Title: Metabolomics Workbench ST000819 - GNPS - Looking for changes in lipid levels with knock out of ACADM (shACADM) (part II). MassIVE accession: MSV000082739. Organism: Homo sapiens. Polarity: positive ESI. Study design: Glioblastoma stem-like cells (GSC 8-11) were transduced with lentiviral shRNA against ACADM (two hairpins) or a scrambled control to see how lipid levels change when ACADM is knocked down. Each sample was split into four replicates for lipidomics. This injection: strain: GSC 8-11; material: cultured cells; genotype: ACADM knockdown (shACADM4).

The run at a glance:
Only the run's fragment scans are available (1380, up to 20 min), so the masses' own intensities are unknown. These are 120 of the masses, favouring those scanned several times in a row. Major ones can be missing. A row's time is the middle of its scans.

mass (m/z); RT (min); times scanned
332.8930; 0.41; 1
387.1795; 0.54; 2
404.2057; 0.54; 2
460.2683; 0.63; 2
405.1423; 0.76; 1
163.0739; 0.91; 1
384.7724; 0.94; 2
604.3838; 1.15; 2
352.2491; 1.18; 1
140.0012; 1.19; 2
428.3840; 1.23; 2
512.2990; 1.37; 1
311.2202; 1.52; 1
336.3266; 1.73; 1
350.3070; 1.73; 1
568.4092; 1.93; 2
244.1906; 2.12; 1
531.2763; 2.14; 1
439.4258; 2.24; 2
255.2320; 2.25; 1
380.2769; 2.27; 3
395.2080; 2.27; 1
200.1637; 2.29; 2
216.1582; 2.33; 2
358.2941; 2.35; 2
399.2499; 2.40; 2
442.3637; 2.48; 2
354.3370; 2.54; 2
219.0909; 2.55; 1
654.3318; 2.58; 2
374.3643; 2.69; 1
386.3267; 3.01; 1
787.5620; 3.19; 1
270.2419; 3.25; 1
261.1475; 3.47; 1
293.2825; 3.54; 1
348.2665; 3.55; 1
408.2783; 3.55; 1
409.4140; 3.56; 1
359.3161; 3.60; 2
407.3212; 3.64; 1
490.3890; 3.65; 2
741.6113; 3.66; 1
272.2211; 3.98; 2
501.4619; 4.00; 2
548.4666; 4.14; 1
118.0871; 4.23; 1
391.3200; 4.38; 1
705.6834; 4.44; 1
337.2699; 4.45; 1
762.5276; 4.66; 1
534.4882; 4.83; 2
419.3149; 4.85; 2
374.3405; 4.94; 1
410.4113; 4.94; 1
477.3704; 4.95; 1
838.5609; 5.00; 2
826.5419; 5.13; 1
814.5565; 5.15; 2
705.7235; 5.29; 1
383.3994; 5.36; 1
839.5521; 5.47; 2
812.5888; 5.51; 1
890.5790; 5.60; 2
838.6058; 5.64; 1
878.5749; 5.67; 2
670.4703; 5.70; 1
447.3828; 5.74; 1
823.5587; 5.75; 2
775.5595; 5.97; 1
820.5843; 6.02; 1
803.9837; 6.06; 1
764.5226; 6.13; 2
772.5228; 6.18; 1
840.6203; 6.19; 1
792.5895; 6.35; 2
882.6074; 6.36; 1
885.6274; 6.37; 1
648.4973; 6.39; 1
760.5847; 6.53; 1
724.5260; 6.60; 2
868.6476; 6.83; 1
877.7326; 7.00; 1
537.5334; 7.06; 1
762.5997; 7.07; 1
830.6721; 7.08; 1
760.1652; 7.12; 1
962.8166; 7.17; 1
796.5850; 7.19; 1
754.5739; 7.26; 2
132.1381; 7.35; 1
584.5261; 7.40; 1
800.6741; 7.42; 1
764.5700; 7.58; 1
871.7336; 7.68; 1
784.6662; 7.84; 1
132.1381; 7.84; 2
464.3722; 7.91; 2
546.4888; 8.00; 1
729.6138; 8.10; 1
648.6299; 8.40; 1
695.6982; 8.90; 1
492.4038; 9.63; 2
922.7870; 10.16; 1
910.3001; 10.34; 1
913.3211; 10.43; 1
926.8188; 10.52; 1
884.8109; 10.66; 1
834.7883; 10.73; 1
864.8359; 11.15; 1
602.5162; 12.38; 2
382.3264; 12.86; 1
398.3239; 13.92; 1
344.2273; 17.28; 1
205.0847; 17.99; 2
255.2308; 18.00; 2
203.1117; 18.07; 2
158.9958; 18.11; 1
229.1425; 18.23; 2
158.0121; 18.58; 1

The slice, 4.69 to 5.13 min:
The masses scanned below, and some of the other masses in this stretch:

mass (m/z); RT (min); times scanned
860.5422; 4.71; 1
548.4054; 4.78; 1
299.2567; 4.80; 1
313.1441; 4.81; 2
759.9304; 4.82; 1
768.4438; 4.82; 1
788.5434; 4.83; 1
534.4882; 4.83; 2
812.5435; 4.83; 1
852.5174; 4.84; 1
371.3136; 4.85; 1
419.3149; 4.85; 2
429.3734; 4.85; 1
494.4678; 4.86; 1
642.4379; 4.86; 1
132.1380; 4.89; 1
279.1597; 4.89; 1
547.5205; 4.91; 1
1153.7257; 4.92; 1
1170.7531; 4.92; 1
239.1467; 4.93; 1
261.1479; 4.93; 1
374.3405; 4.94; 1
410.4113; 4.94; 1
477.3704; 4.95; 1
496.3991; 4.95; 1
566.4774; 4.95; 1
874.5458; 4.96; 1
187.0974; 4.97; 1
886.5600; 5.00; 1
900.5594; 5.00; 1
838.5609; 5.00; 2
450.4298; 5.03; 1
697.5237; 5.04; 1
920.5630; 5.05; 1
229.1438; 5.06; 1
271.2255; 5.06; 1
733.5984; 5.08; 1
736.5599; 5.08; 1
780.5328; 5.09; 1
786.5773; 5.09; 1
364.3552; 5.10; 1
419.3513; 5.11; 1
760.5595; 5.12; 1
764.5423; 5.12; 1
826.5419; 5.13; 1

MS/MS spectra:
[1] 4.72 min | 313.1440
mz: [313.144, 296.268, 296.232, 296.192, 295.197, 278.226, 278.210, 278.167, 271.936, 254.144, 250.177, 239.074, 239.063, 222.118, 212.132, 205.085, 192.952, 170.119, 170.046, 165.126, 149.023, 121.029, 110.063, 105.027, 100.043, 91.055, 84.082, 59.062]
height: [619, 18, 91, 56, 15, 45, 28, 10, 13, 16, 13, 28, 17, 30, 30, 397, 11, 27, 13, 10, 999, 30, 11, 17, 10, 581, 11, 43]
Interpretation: Ion formula probably C19H21O4+. The call may need more than this one scan.
Peak assignments:
  149.023 C8H5O3+
  205.085 C12H13O3+
  313.144 precursor
Chance of each structure for C19H20O4 [M+H]+:
  Benzyl butyl phthalate, CCCCOC(=O)c1ccccc1C(=O)OCc1ccccc1: 0.55
  other: 0.45

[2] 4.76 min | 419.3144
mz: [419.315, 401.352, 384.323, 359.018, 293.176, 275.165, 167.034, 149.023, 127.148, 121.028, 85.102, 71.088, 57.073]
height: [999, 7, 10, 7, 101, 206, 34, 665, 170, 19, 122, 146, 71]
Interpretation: [M+H]+ of C26H42O4; probably Diisononyl phthalate, CC(C)CCCCCCOC(=O)c1ccccc1C(=O)OCCCCCCC(C)C or a near isomer. Likely class: Benzene and substituted derivatives.
Peak assignments:
  85.102 C6H13+
  127.148 C9H19+
  149.023 C8H5O3+
  167.034 C8H7O4+
  275.165 C17H23O3+
  293.176 C17H25O4+
  419.315 precursor
Chance of each structure for C26H42O4 [M+H]+:
  Diisononyl phthalate, CC(C)CCCCCCOC(=O)c1ccccc1C(=O)OCCCCCCC(C)C: 0.38
  Bis(3,5,5-trimethylhexyl) phthalate, CC(CCOC(=O)c1ccccc1C(=O)OCCC(C)CC(C)(C)C)CC(C)(C)C: 0.08
  other: 0.54

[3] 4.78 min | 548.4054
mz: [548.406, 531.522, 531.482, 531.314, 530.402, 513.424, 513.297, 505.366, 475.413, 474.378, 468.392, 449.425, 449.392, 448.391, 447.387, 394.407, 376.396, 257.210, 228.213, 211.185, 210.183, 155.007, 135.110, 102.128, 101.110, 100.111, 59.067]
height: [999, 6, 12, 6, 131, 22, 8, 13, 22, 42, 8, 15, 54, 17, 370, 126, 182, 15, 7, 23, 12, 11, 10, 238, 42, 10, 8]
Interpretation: Ion formula probably C29H59NO6P+. The call may need more than this one scan.

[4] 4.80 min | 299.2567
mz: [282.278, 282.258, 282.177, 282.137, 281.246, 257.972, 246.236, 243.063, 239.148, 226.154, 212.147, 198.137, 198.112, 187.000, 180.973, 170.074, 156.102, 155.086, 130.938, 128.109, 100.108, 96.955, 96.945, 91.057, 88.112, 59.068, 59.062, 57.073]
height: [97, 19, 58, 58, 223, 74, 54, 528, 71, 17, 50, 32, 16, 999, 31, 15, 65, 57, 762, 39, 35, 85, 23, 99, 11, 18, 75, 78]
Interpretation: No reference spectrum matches. No formula scored well. Neutral losses: H2O to 281.246.

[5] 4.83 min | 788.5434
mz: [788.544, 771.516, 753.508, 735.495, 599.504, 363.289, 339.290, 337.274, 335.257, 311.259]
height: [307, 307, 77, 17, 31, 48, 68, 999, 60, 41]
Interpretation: Ion C42H79NO10P+, likely [M+NH4]+ of C42H75O10P; structure open.
Peak assignments:
  311.259 C19H35O3+
  335.257 C21H35O3+
  337.274 C21H37O3+
  339.290 C21H39O3+
  363.289 C23H39O3+
  753.508 C42H74O9P+ (H2O + NH3 lost)
  771.516 C42H76O10P+ (NH3 lost)
  788.544 precursor

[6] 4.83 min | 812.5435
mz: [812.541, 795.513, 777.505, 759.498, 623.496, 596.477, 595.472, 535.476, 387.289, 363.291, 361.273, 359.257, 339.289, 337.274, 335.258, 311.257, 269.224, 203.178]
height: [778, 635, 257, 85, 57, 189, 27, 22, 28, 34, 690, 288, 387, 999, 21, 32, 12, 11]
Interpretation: Ion formula probably C44H79NO10P+.
Peak assignments:
  337.274 C21H37O3+
  339.289 C21H39O3+
  359.257 C23H35O3+
  361.273 C23H37O3+
  759.498 C44H72O8P+ (2 H2O + NH3 lost)
  777.505 C44H74O9P+ (H2O + NH3 lost)
  795.513 C44H76O10P+ (NH3 lost)
  812.541 precursor

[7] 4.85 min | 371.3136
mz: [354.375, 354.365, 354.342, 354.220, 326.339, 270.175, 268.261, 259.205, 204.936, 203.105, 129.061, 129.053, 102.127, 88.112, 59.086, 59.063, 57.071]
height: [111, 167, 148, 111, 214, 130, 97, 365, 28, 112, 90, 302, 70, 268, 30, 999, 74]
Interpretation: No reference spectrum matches. No formula scored well. Low-mass fragments fit 102.127 C6H16N+, 88.112 C5H14N+, 57.071 C4H9+.

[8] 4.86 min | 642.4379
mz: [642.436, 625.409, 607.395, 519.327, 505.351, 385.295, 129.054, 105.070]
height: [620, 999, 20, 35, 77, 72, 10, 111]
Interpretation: Ion formula probably C38H60NO7+.
Peak assignments:
  105.070 C8H9+
  385.295 C22H41O5+
  505.351 C30H49O6+
  625.409 C38H57O7+ (NH3 lost)
  642.436 precursor
Chance of each structure for C38H56O7 [M+NH4]+:
  CCCCCCCCCCCCCCCC(=O)OCC(O)C1OC(c2ccc(C)cc2)OC2COC(c3ccc(C)cc3)OC21 (in silico): 0.10
  other: 0.90

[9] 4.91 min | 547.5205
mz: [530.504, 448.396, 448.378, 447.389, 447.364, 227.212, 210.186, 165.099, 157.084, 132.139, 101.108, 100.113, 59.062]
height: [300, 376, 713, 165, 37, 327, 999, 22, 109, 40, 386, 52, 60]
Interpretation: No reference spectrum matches. No formula scored well. Low-mass fragments fit 101.108 C5H13N2+, 100.113 C6H14N+.

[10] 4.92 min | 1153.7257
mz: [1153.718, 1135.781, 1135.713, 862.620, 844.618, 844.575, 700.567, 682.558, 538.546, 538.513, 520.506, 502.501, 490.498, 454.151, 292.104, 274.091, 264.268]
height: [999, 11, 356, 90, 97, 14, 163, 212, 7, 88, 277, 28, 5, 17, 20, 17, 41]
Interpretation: Tentatively GM3 d18:1/16:0, CCCCCCCCCCCCCC=CC(O)C(COC1OC(CO)C(OC2OC(CO)C(O)C(OC3(C(=O)O)CC(O)C(NC(C)=O)C(C(O)C(O)CO)O3)C2O)C(O)C1O)NC(=O)CCCCCCCCCCCCCCC or a related isomer (C57H104N2O21, [M+H]+).
Peak assignments:
  264.268 C18H34N+
  274.091 C11H16NO7+
  292.104 C11H18NO8+
  454.151 C24H24NO8+
  502.501 C34H64NO+
  682.558 C40H76NO7+
  700.567 C44H76O6+•
  844.618 C46H86NO12+
  862.620 C46H88NO13+
  1135.713 C57H103N2O20+ (H2O lost)
  1153.718 precursor

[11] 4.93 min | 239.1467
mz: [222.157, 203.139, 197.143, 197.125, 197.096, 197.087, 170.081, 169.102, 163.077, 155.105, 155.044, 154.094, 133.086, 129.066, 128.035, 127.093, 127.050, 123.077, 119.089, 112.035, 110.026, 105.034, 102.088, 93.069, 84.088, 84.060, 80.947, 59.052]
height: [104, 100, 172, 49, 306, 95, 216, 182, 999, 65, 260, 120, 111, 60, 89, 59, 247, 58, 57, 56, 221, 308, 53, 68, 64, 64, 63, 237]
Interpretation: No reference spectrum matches. No formula scored well. Low-mass fragments fit 129.066 C5H9N2O2+, 93.069 C7H9+.

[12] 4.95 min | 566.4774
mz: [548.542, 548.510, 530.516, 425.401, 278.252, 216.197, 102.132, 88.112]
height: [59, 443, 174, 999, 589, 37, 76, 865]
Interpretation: Ion formula probably C34H64NO5+.
Peak assignments:
  88.112 C5H14N+
  425.401 C27H53O3+

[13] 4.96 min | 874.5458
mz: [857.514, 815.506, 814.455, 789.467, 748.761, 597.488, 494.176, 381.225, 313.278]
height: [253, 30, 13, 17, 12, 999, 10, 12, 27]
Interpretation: [M+NH4]+ of PI 36:5, C45H77O13P (rule-based lipid annotation).
Peak assignments:
  857.514 C45H78O13P+ (NH3 lost)

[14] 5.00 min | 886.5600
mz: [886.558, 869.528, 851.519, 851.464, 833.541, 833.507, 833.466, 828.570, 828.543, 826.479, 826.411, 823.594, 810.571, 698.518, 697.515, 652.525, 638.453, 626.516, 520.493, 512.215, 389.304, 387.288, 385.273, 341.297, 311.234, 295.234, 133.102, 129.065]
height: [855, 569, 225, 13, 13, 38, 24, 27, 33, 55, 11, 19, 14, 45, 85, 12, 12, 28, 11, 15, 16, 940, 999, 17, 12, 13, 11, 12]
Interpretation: Ion C50H81NO10P+, likely [M+NH4]+ of C50H77O10P; structure open. Likely class: Glycerophospholipids.
Peak assignments:
  387.288 C25H39O3+
  851.519 C50H76O9P+ (H2O + NH3 lost)
  869.528 C50H78O10P+ (NH3 lost)
  886.558 precursor

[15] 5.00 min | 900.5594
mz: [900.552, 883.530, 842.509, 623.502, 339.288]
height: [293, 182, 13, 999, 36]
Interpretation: Ion C47H83NO13P+, likely [M+NH4]+ of C47H79O13P; structure open.
Peak assignments:
  883.530 C47H80O13P+ (NH3 lost)
  900.552 precursor

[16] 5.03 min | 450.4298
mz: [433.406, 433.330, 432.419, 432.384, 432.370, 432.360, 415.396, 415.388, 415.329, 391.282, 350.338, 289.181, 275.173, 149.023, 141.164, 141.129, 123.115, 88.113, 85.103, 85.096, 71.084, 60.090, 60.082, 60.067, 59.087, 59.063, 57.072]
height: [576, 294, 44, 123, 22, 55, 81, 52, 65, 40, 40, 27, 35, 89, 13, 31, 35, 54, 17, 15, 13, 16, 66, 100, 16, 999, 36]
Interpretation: Ion formula probably C29H56NO2+.

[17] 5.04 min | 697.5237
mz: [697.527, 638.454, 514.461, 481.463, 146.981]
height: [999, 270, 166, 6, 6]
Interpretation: [M+Na]+ of SM 32:1;O2, C37H75N2O6P.
Peak assignments:
  638.454 C34H66NNaO6P+ (C3H9N lost)
  697.527 precursor

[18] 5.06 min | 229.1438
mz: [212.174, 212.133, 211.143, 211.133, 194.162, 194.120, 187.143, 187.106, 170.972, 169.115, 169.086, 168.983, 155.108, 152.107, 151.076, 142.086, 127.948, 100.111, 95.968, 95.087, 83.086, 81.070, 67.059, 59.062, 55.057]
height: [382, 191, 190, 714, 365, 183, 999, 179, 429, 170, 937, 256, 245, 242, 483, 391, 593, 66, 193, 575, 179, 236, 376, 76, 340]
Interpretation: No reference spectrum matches. No formula scored well. Neutral losses: H2O to 211.133, C6H10O4 to 83.086. Low-mass fragments fit 100.111 C6H14N+, 83.086 C6H11+, 81.070 C6H9+.

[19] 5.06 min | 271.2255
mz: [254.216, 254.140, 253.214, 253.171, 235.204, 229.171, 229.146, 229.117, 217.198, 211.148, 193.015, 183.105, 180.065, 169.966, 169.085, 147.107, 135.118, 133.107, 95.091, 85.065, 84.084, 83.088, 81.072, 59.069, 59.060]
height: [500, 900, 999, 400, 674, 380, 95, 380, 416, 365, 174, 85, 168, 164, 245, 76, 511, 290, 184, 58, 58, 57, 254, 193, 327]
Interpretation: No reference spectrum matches. No formula scored well. Neutral losses: H2O to 253.214, 2 H2O to 235.204. Low-mass fragments fit 85.065 C5H9O+, 59.060 C2H7N2+.

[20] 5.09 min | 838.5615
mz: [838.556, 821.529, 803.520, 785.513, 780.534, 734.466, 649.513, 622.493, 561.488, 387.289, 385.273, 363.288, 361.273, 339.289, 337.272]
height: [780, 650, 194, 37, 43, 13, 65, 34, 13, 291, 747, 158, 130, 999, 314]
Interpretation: Ion formula probably C46H81NO10P+.
Peak assignments:
  337.272 C21H37O3+
  339.289 C21H39O3+
  361.273 C23H37O3+
  363.288 C23H39O3+
  387.289 C25H39O3+
  803.520 C46H76O9P+ (H2O + NH3 lost)
  821.529 C46H78O10P+ (NH3 lost)
  838.556 precursor

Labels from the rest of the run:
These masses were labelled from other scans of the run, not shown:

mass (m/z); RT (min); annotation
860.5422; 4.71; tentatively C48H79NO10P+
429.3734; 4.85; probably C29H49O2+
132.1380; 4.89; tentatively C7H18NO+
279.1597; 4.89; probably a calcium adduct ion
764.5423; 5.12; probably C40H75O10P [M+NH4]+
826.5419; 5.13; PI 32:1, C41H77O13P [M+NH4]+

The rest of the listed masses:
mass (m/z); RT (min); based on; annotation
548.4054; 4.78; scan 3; tentatively C29H59NO6P+
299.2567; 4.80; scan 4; unlabelled
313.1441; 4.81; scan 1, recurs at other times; tentatively C19H21O4+ (perhaps background, or a peak's tail)
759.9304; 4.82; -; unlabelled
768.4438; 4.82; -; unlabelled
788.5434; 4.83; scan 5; probably C42H75O10P [M+NH4]+
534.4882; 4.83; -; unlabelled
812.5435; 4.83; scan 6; tentatively C44H79NO10P+
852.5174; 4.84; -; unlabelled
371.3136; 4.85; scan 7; unlabelled
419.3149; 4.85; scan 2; likely Diisononyl phthalate or an isomer, C26H42O4 [M+H]+, usually a lab contaminant
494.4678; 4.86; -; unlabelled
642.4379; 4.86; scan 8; tentatively C38H60NO7+
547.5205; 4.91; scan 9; unlabelled
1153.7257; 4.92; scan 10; tentatively GM3 d18:1/16:0 or an isomer, C57H104N2O21 [M+H]+
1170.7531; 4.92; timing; probably [M+NH4]+ of the molecule that gives 1153.7257 (tentatively GM3 d18:1/16:0 or an isomer)
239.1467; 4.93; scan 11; unlabelled
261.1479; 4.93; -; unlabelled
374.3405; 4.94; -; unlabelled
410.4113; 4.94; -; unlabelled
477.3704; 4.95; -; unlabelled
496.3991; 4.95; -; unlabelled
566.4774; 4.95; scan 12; tentatively C34H64NO5+
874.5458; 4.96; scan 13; PI 36:5, C45H77O13P [M+NH4]+
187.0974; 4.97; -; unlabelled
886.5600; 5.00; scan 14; probably C50H77O10P [M+NH4]+
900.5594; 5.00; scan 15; probably C47H79O13P [M+NH4]+
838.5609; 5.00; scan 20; tentatively C46H81NO10P+
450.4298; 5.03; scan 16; tentatively C29H56NO2+
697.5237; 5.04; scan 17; SM 32:1;O2, C37H75N2O6P [M+Na]+
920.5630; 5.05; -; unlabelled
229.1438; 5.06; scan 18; unlabelled
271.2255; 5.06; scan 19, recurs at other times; unlabelled (perhaps background, or a peak's tail)
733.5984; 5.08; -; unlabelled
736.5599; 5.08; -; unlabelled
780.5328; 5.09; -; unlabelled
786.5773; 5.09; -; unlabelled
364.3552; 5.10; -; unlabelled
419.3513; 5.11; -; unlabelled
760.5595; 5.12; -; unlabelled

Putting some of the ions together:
- At 4.92 min, 2 masses probably come from one molecule, tentatively GM3 d18:1/16:0 or an isomer (C57H104N2O21): 1153.7257 [M+H]+ and 1170.7531 [M+NH4]+.